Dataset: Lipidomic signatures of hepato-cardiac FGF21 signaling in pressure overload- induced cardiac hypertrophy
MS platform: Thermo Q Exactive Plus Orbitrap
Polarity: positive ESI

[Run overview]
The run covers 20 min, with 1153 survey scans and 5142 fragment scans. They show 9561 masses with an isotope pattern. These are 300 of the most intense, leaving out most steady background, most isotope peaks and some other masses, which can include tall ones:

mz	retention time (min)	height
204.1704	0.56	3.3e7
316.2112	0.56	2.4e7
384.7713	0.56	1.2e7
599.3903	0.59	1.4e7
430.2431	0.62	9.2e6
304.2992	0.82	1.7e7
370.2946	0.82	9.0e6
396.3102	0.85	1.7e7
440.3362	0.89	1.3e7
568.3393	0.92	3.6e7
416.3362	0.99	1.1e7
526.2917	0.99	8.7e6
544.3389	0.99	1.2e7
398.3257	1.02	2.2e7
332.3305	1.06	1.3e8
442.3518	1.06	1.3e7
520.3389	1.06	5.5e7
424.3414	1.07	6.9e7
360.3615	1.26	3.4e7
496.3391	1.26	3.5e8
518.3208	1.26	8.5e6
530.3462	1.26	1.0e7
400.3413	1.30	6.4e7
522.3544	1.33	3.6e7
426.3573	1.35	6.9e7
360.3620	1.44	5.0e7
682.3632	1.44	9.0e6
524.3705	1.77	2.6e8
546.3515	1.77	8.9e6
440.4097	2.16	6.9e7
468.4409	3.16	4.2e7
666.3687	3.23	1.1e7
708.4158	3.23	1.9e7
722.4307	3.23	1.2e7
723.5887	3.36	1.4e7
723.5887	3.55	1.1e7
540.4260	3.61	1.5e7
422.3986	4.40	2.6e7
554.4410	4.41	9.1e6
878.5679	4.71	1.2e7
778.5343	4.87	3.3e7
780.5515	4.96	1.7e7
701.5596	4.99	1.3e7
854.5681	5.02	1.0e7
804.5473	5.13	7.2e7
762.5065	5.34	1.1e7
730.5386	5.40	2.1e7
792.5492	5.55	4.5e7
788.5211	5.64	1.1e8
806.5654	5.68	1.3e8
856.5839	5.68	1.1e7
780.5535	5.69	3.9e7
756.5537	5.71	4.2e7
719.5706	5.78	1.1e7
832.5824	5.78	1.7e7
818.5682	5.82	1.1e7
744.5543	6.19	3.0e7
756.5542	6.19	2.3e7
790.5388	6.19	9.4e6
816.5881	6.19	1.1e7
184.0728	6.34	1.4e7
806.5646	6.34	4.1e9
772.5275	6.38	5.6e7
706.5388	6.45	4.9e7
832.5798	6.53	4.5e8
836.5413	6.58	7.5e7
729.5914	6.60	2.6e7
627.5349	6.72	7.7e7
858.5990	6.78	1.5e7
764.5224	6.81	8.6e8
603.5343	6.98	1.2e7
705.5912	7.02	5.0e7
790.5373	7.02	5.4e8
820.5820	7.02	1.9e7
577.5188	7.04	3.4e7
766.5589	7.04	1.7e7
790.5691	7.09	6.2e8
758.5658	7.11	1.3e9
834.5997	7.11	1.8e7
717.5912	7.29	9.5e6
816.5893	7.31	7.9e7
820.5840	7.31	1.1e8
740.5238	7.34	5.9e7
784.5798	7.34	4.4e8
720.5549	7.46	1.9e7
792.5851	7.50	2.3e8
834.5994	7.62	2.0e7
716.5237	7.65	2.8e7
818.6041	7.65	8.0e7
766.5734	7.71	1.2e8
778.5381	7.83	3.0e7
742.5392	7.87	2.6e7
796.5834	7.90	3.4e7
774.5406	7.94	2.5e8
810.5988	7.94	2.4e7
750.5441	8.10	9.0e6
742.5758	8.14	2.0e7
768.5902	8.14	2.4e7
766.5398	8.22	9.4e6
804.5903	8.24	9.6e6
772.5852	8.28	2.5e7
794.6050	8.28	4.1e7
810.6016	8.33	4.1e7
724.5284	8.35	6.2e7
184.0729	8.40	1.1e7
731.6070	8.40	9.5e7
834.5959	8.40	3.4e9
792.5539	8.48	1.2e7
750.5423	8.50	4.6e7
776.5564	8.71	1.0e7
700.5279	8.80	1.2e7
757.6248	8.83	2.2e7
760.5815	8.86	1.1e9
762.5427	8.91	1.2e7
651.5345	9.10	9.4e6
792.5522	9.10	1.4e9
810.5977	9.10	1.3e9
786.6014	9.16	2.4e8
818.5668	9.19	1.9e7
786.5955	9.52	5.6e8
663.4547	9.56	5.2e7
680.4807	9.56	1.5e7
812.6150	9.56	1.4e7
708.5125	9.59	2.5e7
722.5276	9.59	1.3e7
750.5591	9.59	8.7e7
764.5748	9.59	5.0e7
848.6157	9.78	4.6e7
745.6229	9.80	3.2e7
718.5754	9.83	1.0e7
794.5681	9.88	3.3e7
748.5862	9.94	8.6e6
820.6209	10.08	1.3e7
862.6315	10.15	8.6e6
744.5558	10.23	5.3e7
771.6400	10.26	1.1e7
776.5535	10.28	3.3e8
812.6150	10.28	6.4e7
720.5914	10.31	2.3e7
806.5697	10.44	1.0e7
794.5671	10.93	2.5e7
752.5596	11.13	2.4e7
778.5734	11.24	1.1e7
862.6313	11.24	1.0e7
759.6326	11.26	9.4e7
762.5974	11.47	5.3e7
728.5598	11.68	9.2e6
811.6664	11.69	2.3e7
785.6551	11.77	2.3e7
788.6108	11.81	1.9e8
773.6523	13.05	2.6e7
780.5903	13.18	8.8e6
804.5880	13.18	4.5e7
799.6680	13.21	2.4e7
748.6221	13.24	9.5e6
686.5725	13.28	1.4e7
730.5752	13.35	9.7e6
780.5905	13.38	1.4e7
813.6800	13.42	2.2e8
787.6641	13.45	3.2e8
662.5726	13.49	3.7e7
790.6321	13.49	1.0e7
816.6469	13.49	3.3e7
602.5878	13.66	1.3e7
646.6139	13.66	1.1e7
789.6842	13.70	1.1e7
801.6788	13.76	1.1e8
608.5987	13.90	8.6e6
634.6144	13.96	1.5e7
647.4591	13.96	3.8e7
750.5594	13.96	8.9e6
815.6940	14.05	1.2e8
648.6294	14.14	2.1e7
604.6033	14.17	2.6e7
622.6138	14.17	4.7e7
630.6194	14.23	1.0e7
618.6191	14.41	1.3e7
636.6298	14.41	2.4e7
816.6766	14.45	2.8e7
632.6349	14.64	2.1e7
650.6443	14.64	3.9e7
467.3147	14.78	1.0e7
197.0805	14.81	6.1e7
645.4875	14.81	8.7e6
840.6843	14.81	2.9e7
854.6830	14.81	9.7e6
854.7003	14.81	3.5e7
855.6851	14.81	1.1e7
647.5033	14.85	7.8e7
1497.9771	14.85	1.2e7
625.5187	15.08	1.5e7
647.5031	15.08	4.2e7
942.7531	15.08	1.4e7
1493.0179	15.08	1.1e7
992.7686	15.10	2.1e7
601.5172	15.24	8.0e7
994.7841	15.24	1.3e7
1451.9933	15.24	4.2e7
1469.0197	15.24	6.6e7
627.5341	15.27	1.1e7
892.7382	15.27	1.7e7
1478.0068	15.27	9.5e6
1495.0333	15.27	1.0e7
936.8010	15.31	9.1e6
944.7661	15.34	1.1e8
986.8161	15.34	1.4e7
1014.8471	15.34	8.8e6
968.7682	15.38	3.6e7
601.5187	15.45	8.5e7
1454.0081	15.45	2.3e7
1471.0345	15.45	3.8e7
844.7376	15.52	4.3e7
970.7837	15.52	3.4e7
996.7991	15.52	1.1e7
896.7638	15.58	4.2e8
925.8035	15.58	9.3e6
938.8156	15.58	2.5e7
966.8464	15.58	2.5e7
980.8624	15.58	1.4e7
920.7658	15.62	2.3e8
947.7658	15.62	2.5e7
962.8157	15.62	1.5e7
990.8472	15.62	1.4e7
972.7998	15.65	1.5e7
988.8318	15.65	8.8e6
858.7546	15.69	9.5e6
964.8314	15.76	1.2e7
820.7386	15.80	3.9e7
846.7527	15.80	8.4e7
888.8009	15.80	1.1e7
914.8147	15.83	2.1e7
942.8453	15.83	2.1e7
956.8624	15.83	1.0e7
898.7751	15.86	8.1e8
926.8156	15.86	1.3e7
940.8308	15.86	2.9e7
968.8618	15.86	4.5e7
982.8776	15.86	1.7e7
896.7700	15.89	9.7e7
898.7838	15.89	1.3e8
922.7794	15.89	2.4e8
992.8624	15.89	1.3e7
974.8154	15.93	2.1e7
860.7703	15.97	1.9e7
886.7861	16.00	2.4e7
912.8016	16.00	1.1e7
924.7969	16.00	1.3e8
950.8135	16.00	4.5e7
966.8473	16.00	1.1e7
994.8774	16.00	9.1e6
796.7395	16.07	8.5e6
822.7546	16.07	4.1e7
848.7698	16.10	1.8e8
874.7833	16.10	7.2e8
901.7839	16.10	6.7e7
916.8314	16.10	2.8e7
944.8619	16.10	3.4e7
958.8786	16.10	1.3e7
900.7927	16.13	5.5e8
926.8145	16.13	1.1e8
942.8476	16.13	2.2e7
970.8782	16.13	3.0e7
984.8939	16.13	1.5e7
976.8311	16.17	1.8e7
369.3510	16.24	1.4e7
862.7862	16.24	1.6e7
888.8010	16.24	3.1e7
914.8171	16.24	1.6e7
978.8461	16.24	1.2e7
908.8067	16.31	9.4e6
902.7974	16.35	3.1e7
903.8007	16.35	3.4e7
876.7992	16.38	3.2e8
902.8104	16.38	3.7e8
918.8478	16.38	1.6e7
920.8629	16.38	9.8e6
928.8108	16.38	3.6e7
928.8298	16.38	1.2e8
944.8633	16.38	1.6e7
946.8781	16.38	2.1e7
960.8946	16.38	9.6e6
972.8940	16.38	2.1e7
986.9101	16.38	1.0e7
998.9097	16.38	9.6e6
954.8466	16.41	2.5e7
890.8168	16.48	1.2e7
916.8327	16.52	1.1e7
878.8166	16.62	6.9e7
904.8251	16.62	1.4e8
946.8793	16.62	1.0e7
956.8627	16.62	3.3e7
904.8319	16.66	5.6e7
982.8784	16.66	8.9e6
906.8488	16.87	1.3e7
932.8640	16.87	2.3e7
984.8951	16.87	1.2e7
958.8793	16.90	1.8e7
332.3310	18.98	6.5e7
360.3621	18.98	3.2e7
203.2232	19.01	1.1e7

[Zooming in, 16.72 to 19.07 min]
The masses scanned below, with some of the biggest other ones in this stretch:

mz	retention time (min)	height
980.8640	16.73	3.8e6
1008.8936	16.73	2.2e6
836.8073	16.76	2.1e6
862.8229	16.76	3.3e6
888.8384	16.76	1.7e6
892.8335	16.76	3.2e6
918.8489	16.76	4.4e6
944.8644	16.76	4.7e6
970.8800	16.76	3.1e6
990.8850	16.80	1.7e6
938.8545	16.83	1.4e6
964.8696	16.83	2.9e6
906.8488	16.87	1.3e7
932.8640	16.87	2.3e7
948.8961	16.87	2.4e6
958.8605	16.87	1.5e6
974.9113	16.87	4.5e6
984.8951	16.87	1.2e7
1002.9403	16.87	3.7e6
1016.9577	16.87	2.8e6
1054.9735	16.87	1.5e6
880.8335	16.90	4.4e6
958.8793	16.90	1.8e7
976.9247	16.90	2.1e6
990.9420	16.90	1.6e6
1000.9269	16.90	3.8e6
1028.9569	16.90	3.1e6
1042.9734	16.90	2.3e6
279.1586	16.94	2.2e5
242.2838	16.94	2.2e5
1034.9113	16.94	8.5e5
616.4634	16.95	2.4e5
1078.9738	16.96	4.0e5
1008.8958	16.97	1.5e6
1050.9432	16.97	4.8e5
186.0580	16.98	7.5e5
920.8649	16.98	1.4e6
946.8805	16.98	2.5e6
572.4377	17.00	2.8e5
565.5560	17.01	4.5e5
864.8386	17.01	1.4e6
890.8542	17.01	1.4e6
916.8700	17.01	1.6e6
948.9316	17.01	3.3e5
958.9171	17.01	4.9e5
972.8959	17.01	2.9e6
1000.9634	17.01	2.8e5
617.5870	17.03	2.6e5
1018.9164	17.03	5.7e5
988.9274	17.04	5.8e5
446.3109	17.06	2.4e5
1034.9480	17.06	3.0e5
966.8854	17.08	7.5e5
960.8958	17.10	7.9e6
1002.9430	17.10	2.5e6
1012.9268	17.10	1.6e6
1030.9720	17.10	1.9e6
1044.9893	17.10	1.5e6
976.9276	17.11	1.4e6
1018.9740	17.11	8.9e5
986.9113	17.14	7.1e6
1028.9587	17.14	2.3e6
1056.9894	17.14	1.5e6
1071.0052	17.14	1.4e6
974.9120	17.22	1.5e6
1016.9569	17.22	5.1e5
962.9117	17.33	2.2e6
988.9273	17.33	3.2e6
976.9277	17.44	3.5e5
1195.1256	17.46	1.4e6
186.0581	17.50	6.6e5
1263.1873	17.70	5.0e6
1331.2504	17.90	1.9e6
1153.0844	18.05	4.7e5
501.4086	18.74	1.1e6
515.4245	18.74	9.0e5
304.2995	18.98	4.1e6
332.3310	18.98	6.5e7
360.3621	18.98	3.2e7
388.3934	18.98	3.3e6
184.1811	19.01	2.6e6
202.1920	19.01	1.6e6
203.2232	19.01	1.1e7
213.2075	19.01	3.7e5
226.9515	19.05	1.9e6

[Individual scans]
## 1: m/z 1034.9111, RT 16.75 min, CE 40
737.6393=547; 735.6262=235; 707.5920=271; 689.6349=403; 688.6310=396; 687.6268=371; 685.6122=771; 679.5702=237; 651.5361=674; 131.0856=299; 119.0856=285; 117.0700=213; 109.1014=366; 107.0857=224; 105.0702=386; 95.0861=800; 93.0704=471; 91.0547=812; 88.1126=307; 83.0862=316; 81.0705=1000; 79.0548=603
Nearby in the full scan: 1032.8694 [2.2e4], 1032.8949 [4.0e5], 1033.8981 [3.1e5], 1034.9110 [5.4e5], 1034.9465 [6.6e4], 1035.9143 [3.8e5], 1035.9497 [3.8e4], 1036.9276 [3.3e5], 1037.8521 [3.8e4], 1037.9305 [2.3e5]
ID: Tentative composition C65H121NNaO6+. Another ion of the same compound would help confirm this. Estimated probability 0.90.
Peak assignments: m/z 79.0548 C6H7+ | m/z 81.0705 C6H9+ | m/z 83.0862 C6H11+ | m/z 88.1126 C5H14N+ | m/z 91.0547 C7H7+ | m/z 93.0704 C7H9+ | m/z 95.0861 C7H11+ | m/z 105.0702 C8H9+ | m/z 107.0857 C8H11+ | m/z 109.1014 C8H13+ | m/z 117.0700 C9H9+ | m/z 119.0856 C9H11+ | m/z 131.0856 C10H11+ | m/z 651.5361 C41H72NaO4+ | m/z 679.5702 C43H76NaO4+ | m/z 735.6262 C47H84NaO4+ | m/z 737.6393 C47H86NaO4+

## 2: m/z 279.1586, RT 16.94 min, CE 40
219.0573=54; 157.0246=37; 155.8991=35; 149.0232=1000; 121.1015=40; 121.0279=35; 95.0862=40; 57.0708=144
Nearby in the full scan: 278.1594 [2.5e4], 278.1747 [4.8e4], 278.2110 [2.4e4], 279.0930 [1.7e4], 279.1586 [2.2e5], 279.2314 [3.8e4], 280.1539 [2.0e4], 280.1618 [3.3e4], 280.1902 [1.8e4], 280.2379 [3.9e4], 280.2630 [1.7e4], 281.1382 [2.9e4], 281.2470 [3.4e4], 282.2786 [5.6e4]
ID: Likely Dibutyl phthalate, CCCCOC(=O)c1ccccc1C(=O)OCCCC or a close isomer (C16H22O4, [M+H]+). Estimated probability 0.81.
Peak assignments: m/z 57.0708 C4H9+ | m/z 149.0232 C8H5O3+ (loss of C8H18O)

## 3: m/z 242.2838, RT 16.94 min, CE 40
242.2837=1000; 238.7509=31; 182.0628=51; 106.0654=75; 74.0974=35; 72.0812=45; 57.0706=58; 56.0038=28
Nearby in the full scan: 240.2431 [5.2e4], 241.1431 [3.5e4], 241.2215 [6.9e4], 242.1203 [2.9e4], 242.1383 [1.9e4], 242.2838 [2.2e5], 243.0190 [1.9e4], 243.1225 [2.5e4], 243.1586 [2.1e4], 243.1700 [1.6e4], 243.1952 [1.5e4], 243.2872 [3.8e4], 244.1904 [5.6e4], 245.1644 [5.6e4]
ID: Ion formula C16H36N+; adduct and structure open.

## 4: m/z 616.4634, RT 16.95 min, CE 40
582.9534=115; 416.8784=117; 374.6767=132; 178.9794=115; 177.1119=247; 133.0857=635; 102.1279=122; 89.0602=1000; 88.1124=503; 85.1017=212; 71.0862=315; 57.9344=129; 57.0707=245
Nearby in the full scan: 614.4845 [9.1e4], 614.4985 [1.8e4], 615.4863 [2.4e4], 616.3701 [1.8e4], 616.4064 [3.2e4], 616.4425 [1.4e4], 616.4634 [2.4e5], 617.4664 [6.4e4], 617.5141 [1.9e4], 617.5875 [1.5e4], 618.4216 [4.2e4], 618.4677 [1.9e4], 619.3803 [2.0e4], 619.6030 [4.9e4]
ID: Tentative composition C30H66NO11+. Estimated probability 0.77.
Peak assignments: m/z 57.0707 C4H9+ | m/z 71.0862 C5H11+ | m/z 85.1017 C6H13+ | m/z 89.0602 C4H9O2+ | m/z 133.0857 C6H13O3+ | m/z 177.1119 C8H17O4+

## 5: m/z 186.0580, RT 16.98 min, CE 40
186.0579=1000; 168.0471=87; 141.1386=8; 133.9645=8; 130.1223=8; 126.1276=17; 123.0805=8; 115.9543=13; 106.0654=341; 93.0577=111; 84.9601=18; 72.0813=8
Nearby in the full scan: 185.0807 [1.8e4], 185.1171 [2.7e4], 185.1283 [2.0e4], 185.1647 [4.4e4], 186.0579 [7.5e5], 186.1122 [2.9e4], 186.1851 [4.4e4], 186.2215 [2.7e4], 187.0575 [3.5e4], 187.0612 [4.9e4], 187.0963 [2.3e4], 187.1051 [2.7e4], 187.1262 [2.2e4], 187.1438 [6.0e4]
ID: Tentative composition C8H12NO2S+. The call may need more than this one scan. Estimated probability 0.84.
Peak assignments: m/z 93.0577 C6H7N+• | m/z 106.0654 C7H8N+ (loss of CH4O2S) | m/z 186.0579 C8H12NO2S+ precursor

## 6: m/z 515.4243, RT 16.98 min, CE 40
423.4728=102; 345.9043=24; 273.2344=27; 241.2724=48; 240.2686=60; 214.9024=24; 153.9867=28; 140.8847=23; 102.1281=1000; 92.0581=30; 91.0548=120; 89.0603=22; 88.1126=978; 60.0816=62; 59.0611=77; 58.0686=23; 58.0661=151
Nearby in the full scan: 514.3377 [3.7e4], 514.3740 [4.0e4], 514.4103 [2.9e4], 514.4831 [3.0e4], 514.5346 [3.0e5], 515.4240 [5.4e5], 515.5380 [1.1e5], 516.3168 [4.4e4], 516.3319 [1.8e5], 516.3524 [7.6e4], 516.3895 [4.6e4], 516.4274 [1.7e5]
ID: By mass alone: 102.1281 C6H16N+, 91.0548 C7H7+, 88.1126 C5H14N+, 60.0816 C3H10N+, 59.0611 C2H7N2+, 58.0661 C3H8N+. Ranked ion formulas (unconfirmed): C29H59N2O3S+, score 0.29. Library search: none.

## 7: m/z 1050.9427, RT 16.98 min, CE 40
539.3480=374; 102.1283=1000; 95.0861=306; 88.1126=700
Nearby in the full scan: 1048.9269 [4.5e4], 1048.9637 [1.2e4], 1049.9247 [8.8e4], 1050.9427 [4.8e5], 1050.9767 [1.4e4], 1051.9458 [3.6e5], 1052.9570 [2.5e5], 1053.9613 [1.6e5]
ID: Tentative composition C68H124NO6+. Estimated probability 0.64.
Peak assignments: m/z 95.0861 C7H11+

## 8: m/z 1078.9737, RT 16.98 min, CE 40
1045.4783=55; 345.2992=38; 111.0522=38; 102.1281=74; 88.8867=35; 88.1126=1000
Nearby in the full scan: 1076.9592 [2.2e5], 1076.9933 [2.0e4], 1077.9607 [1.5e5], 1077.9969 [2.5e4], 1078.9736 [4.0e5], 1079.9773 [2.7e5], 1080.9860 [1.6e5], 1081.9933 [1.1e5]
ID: Tentative composition C68H129NNaO6+. Another ion of the same compound would help confirm this. Estimated probability 0.64.
Peak assignments: m/z 88.1126 C5H14N+ | m/z 102.1281 C6H16N+

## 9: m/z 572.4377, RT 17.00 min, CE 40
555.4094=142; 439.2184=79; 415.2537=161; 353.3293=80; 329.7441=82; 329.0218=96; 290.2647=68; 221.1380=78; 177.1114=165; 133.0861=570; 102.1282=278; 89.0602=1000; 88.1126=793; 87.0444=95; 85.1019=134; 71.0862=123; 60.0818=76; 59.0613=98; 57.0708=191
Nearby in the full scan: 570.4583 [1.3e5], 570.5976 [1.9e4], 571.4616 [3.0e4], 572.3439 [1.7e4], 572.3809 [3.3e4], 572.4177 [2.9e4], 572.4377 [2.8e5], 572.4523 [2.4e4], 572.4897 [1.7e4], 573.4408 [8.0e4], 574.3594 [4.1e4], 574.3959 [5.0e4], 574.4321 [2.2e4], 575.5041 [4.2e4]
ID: Ion formula C28H62NO10+; adduct and structure open. This scan alone may not settle the call. Estimated probability 0.97.
Peak assignments: m/z 57.0708 C4H9+ | m/z 71.0862 C5H11+ | m/z 85.1019 C6H13+ | m/z 87.0444 C4H7O2+ | m/z 89.0602 C4H9O2+ | m/z 133.0861 C6H13O3+ | m/z 221.1380 C10H21O5+ | m/z 415.2537 C18H39O10+ (loss of C10H23N) | m/z 555.4094 C28H59O10+ (loss of NH3)

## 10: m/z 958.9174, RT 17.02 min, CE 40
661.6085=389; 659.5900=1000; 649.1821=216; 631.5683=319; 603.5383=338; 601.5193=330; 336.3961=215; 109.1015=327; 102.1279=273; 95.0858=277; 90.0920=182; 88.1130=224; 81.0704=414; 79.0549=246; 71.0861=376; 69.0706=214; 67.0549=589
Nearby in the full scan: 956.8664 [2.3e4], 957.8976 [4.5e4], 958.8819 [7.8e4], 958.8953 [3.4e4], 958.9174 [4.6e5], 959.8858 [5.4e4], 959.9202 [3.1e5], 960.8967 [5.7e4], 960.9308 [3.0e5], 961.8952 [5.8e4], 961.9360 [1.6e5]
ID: By mass alone: 109.1015 C8H13+, 102.1279 C6H16N+, 95.0858 C7H11+, 90.0920 C4H12NO+, 88.1130 C5H14N+, 81.0704 C6H9+, 79.0549 C6H7+, 71.0861 C5H11+, 69.0706 C5H9+, 67.0549 C5H7+. No formula scored well. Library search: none.

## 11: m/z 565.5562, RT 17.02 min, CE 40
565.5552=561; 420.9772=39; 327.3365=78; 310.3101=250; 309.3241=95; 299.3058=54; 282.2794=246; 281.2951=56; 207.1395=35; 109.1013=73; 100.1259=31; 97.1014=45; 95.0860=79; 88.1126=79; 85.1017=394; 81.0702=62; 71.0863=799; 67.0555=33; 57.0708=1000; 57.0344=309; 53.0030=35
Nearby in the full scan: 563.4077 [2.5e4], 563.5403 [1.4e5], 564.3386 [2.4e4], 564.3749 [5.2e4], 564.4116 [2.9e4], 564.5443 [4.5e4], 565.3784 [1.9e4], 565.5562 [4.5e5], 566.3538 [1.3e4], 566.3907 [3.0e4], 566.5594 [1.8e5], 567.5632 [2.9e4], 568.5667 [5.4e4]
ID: Ranked ion formulas (unconfirmed): C37H73O3+, score 0.76. If right, neutral C37H72O3, [M+H]+. Assuming C37H73O3+: fragment formulas: 109.1013 C8H13+, 97.1014 C7H13+, 95.0860 C7H11+, 85.1017 C6H13+, 81.0702 C6H9+, 71.0863 C5H11+, 57.0708 C4H9+, 57.0344 C3H5O+. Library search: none.

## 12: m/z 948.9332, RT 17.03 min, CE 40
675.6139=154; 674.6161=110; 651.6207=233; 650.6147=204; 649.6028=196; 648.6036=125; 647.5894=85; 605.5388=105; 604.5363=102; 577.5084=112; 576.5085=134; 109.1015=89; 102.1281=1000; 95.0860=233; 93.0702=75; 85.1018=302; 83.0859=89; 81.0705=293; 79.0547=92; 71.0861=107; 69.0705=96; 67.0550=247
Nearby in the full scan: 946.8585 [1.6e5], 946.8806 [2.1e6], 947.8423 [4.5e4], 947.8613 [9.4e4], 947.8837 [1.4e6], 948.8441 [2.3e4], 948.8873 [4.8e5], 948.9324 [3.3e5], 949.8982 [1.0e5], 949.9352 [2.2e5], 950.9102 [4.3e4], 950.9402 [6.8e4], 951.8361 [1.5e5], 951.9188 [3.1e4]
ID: By mass alone: 109.1015 C8H13+, 102.1281 C6H16N+, 95.0860 C7H11+, 93.0702 C7H9+, 85.1018 C6H13+, 83.0859 C6H11+, 81.0705 C6H9+, 79.0547 C6H7+, 71.0861 C5H11+, 69.0705 C5H9+, 67.0550 C5H7+. No formula scored well. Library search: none. The spectrum may be mixed.

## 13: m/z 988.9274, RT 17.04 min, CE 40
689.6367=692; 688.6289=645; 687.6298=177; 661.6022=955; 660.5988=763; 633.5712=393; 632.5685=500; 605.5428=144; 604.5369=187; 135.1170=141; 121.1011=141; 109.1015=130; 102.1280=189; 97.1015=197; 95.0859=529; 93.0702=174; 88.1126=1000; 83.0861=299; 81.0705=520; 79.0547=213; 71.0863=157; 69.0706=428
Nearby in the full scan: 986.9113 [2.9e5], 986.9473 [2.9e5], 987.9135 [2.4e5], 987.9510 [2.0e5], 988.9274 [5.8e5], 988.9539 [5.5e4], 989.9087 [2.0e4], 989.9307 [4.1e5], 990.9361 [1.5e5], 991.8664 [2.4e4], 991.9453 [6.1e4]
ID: Tentative composition C63H122NO6+. Estimated probability 0.78.
Peak assignments: m/z 69.0706 C5H9+ | m/z 71.0863 C5H11+ | m/z 79.0547 C6H7+ | m/z 81.0705 C6H9+ | m/z 83.0861 C6H11+ | m/z 93.0702 C7H9+ | m/z 95.0859 C7H11+ | m/z 97.1015 C7H13+ | m/z 109.1015 C8H13+ | m/z 121.1011 C9H13+ | m/z 135.1170 C10H15+ | m/z 605.5428 C38H71NO4+• | m/z 633.5712 C40H75NO4+• | m/z 660.5988 C42H78NO4+ | m/z 661.6022 C42H79NO4+• | m/z 687.6298 C45H83O4+ | m/z 688.6289 C44H82NO4+ | m/z 689.6367 C44H83NO4+•

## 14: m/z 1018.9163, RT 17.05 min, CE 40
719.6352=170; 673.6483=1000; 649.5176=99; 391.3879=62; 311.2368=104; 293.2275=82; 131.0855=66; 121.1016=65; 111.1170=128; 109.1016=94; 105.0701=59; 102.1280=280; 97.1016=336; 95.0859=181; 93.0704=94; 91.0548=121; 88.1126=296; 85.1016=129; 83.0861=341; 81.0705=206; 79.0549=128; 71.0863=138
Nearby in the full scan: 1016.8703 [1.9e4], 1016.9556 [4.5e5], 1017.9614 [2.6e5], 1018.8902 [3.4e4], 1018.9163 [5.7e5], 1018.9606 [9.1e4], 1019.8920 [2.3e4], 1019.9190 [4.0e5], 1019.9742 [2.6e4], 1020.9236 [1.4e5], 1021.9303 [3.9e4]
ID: Tentative composition C67H120NO5+. Estimated probability 0.68.
Peak assignments: m/z 71.0863 C5H11+ | m/z 79.0549 C6H7+ | m/z 81.0705 C6H9+ | m/z 83.0861 C6H11+ | m/z 85.1016 C6H13+ | m/z 91.0548 C7H7+ | m/z 93.0704 C7H9+ | m/z 95.0859 C7H11+ | m/z 97.1016 C7H13+ | m/z 105.0701 C8H9+ | m/z 109.1016 C8H13+ | m/z 111.1170 C8H15+ | m/z 121.1016 C9H13+ | m/z 131.0855 C10H11+ | m/z 293.2275 C22H29+ | m/z 311.2368 C22H31O+ | m/z 649.5176 C43H69O4+ | m/z 673.6483 C45H85O3+ | m/z 719.6352 C49H83O3+

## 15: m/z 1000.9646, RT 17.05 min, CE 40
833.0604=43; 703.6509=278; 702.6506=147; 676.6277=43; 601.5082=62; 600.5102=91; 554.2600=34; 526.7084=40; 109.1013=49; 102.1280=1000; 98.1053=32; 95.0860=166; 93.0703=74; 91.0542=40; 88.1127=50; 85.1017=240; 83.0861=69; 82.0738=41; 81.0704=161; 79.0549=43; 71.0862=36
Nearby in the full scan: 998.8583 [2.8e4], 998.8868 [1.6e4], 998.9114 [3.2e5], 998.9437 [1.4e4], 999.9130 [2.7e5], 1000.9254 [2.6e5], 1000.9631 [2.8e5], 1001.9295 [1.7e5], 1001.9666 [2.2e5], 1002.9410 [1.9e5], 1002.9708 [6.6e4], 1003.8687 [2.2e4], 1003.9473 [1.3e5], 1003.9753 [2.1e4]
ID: Tentative composition C65H126NO5+. Another ion of the same compound would help confirm this. Estimated probability 0.68.
Peak assignments: m/z 79.0549 C6H7+ | m/z 81.0704 C6H9+ | m/z 83.0861 C6H11+ | m/z 85.1017 C6H13+ | m/z 88.1127 C5H14N+ | m/z 91.0542 C7H7+ | m/z 93.0703 C7H9+ | m/z 95.0860 C7H11+ | m/z 102.1280 C6H16N+ | m/z 109.1013 C8H13+ | m/z 676.6277 C43H82NO4+ | m/z 702.6506 C46H86O4+• | m/z 703.6509 C45H85NO4+•

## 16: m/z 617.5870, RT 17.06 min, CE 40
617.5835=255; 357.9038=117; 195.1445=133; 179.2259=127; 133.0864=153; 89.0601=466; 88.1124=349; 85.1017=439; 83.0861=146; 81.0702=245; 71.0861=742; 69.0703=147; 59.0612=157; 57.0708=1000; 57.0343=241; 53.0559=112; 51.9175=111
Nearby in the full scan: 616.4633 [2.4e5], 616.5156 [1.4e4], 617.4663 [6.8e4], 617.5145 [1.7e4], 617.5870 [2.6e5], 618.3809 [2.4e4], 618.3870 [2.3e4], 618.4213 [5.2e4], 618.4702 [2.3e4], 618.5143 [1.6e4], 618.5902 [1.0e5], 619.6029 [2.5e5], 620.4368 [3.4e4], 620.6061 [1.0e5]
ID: By mass alone: 89.0601 C4H9O2+, 88.1124 C5H14N+, 85.1017 C6H13+, 83.0861 C6H11+, 81.0702 C6H9+, 71.0861 C5H11+, 69.0703 C5H9+, 59.0612 C2H7N2+, 57.0708 C4H9+, 57.0343 C3H5O+. Often a marker: 89.0601 (polyethylene glycol unit); isomers are possible. No formula scored well. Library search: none.

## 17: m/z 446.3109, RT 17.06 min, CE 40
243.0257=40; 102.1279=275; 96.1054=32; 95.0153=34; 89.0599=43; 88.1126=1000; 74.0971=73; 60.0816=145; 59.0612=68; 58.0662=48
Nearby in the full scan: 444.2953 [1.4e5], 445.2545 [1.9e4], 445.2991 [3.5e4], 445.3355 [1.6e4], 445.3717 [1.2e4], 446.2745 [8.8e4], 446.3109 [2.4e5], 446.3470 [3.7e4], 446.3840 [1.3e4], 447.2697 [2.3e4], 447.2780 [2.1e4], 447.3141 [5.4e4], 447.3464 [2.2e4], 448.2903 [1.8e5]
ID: By mass alone: 102.1279 C6H16N+, 88.1126 C5H14N+, 74.0971 C4H12N+, 60.0816 C3H10N+, 59.0612 C2H7N2+. No formula scored well. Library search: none.

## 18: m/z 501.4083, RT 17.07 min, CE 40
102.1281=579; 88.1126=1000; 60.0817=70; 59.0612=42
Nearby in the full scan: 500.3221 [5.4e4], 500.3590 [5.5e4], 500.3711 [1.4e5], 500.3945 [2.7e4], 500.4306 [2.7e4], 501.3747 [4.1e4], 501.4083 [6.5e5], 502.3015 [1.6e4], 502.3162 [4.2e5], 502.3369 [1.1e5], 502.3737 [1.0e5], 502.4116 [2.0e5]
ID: Tentative composition C24H57N2O8+. Another ion of the same compound would help confirm this. Estimated probability 0.60.
Peak assignments: m/z 59.0612 C2H7N2+ | m/z 60.0817 C3H10N+ | m/z 88.1126 C5H14N+ | m/z 102.1281 C6H16N+

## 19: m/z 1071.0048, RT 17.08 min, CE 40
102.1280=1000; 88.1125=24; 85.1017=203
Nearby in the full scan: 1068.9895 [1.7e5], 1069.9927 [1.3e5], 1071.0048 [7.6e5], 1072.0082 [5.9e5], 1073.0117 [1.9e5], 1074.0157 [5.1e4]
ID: Tentative composition C69H132NO6+. Estimated probability 0.72.
Peak assignments: m/z 85.1017 C6H13+

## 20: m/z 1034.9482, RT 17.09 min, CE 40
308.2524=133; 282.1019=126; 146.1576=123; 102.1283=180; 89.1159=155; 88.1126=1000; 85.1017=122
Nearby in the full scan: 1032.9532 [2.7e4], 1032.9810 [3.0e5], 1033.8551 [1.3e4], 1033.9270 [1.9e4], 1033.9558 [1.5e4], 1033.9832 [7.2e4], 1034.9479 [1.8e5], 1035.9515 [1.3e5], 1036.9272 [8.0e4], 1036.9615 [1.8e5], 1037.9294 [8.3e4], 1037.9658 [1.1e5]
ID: By mass alone: 102.1283 C6H16N+, 88.1126 C5H14N+, 85.1017 C6H13+. No formula scored well. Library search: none.

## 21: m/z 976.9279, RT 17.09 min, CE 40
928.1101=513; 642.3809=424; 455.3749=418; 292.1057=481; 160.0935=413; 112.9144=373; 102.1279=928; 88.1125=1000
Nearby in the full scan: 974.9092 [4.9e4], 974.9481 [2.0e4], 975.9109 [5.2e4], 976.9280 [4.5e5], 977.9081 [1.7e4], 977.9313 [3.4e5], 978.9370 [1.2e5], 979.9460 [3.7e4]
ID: Tentative composition C62H122NO6+. This scan alone may not settle the call. Estimated probability 0.69.
Peak assignments: m/z 455.3749 C27H51O5+

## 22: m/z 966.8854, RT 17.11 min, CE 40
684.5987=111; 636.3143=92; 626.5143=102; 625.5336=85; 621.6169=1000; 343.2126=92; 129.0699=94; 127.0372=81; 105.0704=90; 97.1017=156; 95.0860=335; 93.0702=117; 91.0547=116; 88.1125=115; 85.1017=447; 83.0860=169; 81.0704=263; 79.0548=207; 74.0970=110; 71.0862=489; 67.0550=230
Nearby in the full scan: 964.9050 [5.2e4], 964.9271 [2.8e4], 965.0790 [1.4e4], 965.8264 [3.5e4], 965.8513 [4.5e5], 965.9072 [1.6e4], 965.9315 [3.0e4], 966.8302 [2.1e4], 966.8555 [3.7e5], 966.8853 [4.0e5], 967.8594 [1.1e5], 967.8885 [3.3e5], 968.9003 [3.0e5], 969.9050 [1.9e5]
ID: Tentative composition C63H116NO5+. Estimated probability 0.50.
Peak assignments: m/z 67.0550 C5H7+ | m/z 71.0862 C5H11+ | m/z 79.0548 C6H7+ | m/z 81.0704 C6H9+ | m/z 83.0860 C6H11+ | m/z 85.1017 C6H13+ | m/z 91.0547 C7H7+ | m/z 93.0702 C7H9+ | m/z 95.0860 C7H11+ | m/z 97.1017 C7H13+ | m/z 105.0704 C8H9+ | m/z 129.0699 C10H9+ | m/z 621.6169 C41H81O3+ | m/z 626.5143 C40H68NO4+ | m/z 684.5987 C44H78NO4+

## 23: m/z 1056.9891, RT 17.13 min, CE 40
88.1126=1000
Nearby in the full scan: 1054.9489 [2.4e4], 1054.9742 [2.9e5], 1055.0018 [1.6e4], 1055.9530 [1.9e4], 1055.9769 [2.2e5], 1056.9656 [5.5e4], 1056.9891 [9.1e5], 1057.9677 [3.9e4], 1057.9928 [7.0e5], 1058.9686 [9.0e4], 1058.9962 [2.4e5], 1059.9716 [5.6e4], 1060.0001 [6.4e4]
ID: Tentative composition C68H130NO6+. This scan alone may not settle the call. Estimated probability 0.86.

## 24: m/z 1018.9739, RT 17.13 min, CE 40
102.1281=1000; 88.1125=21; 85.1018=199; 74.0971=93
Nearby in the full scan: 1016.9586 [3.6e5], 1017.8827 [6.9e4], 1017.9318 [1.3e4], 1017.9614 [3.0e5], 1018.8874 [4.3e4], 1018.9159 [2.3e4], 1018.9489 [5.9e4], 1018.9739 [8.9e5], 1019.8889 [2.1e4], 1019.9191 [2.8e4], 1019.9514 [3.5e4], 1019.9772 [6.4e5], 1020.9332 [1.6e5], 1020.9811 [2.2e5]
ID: Tentative composition C65H128NO6+. Estimated probability 0.88.
Peak assignments: m/z 85.1018 C6H13+

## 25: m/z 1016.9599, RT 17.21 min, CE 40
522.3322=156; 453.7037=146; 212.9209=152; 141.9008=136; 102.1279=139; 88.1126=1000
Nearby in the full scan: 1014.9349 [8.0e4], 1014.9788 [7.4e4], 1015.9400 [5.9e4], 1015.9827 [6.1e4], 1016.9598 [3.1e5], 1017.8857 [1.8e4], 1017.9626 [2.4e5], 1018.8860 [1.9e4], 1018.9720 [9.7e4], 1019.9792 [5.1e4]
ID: By mass alone: 102.1279 C6H16N+, 88.1126 C5H14N+. No formula scored well. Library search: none.

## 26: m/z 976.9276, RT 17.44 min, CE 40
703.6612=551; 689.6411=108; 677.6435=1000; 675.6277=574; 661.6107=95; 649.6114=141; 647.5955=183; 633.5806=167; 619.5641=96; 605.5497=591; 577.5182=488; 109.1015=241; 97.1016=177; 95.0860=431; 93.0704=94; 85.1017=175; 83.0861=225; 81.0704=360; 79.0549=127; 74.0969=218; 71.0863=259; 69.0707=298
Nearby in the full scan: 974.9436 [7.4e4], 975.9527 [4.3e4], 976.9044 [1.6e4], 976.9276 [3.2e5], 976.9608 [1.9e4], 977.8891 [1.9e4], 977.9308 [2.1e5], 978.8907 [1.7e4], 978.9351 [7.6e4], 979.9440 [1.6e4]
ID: Ion formula C62H122NO6+; adduct and structure open. Estimated probability 0.98.
Peak assignments: m/z 69.0707 C5H9+ | m/z 71.0863 C5H11+ | m/z 79.0549 C6H7+ | m/z 81.0704 C6H9+ | m/z 83.0861 C6H11+ | m/z 85.1017 C6H13+ | m/z 93.0704 C7H9+ | m/z 95.0860 C7H11+ | m/z 97.1016 C7H13+ | m/z 109.1015 C8H13+ | m/z 577.5182 C37H69O4+ | m/z 605.5497 C39H73O4+ | m/z 619.5641 C40H75O4+ | m/z 633.5806 C41H77O4+ | m/z 647.5955 C42H79O4+ | m/z 649.6114 C42H81O4+ | m/z 661.6107 C43H81O4+ | m/z 675.6277 C44H83O4+ | m/z 677.6435 C44H85O4+ | m/z 703.6612 C46H87O4+

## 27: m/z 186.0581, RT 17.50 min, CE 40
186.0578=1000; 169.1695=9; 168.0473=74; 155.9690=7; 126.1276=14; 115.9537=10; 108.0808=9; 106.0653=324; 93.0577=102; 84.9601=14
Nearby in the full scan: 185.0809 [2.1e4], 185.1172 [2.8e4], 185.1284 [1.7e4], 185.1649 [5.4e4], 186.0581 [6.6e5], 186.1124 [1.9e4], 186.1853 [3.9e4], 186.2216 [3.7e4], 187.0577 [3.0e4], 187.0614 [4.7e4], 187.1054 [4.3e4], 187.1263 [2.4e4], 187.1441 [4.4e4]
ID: Tentative composition C8H12NO2S+. Estimated probability 0.62.
Peak assignments: m/z 93.0577 C6H7N+• | m/z 106.0653 C7H8N+ (loss of CH4O2S) | m/z 168.0473 C8H10NOS+ (loss of H2O) | m/z 186.0578 C8H12NO2S+ precursor

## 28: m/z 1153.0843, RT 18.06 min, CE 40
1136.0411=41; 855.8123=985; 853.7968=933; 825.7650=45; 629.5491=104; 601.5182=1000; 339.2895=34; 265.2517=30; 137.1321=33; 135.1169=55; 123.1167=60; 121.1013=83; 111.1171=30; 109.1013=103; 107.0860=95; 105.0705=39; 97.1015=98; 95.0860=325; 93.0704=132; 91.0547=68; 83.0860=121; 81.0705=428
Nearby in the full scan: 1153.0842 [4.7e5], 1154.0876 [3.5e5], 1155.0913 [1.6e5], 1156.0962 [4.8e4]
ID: Tentative composition C75H142NO6+. Estimated probability 0.66.
Peak assignments: m/z 81.0705 C6H9+ | m/z 83.0860 C6H11+ | m/z 91.0547 C7H7+ | m/z 93.0704 C7H9+ | m/z 95.0860 C7H11+ | m/z 97.1015 C7H13+ | m/z 107.0860 C8H11+ | m/z 109.1013 C8H13+ | m/z 121.1013 C9H13+ | m/z 123.1167 C9H15+ | m/z 135.1169 C10H15+ | m/z 855.8123 C56H105NO4+•

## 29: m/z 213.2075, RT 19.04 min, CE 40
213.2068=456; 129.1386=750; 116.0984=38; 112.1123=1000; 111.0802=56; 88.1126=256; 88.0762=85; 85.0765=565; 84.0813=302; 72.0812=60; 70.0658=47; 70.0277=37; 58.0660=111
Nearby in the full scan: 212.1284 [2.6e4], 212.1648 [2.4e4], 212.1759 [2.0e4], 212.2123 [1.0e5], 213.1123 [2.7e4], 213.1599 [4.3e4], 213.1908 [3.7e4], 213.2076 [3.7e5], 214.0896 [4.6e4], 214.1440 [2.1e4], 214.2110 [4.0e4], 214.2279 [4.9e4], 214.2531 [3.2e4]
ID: Ion formula C11H25N4+; adduct and structure open. Estimated probability 0.99.
Peak assignments: m/z 58.0660 C3H8N+ (loss of C8H17N3) | m/z 70.0658 C4H8N+ (loss of C7H17N3) | m/z 72.0812 C4H10N+ (loss of C7H15N3) | m/z 84.0813 C5H10N+ (loss of C6H15N3) | m/z 85.0765 C4H9N2+ (loss of C7H16N2) | m/z 88.1126 C5H14N+ (loss of C6H11N3) | m/z 112.1123 C7H14N+ (loss of C4H11N3) | m/z 129.1386 C7H17N2+ (loss of C4H8N2) | m/z 213.2068 C11H25N4+ precursor

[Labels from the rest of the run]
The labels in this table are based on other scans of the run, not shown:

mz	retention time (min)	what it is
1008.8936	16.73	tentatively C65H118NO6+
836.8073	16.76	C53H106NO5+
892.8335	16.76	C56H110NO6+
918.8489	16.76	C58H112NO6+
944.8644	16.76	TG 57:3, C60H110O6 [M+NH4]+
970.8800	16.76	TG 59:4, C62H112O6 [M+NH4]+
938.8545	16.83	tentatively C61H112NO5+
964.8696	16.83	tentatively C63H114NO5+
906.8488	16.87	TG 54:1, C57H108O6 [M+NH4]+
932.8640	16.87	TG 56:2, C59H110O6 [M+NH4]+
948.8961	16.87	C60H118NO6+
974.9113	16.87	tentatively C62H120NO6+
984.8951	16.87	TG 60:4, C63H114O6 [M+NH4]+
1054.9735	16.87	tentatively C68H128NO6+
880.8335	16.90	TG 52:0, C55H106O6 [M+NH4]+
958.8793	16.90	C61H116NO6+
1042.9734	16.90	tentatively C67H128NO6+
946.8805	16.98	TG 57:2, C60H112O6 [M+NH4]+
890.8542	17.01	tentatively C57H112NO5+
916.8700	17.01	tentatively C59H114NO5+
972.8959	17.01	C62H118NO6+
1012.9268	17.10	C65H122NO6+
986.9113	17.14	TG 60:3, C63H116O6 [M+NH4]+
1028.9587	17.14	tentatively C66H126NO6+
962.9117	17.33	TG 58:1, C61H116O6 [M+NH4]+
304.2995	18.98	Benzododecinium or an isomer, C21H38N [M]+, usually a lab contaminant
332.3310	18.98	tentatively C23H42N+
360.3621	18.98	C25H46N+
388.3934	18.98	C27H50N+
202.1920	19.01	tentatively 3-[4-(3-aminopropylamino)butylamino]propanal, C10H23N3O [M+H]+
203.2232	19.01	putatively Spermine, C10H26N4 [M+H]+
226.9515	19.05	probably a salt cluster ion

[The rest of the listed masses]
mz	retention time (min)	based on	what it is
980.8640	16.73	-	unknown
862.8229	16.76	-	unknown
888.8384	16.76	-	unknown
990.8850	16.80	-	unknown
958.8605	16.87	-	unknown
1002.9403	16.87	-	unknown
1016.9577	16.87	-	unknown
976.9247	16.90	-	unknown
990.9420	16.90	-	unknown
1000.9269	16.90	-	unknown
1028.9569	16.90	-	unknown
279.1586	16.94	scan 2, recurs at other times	likely Dibutyl phthalate or an isomer, C16H22O4 [M+H]+, usually a lab contaminant (perhaps background, or a peak's tail)
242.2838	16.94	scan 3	probably C16H36N+
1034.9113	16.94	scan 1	tentatively C65H121NNaO6+
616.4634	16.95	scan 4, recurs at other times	tentatively C30H66NO11+ (perhaps background, or a peak's tail)
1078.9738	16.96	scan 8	tentatively C68H129NNaO6+
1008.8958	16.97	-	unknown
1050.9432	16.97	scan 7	tentatively C68H124NO6+
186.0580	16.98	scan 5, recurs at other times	tentatively C8H12NO2S+ (perhaps background, or a peak's tail)
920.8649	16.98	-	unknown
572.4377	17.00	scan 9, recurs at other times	probably C28H62NO10+ (perhaps background, or a peak's tail)
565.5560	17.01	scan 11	unknown
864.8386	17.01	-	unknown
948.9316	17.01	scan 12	unknown
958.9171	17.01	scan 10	unknown
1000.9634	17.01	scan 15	tentatively C65H126NO5+
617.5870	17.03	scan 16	unknown
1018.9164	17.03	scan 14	tentatively C67H120NO5+
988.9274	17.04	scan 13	tentatively C63H122NO6+
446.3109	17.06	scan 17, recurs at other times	unknown (perhaps background, or a peak's tail)
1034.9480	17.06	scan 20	unknown
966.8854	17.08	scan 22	tentatively C63H116NO5+
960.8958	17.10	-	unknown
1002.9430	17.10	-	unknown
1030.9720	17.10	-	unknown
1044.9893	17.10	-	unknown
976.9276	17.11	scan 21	tentatively C62H122NO6+
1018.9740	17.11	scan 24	tentatively C65H128NO6+
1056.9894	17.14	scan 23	tentatively C68H130NO6+
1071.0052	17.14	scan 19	tentatively C69H132NO6+
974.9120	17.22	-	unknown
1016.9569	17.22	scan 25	unknown
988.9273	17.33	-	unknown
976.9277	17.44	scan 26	C62H122NO6+
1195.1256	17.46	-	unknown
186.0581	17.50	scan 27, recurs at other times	tentatively C8H12NO2S+ (perhaps background, or a peak's tail)
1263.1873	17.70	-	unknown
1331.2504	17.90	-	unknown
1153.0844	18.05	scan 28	tentatively C75H142NO6+
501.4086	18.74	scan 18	tentatively C24H57N2O8+
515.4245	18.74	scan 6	unknown
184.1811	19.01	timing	probably [M+H-H2O]+ of the molecule that gives 202.1920 (tentatively 3-[4-(3-aminopropylamino)butylamino]propanal)
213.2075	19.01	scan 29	C11H25N4+

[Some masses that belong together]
- At 19.01 min, 2 masses probably come from one molecule, tentatively 3-[4-(3-aminopropylamino)butylamino]propanal (C10H23N3O): 202.1920 [M+H]+ and 184.1811 [M+H-H2O]+.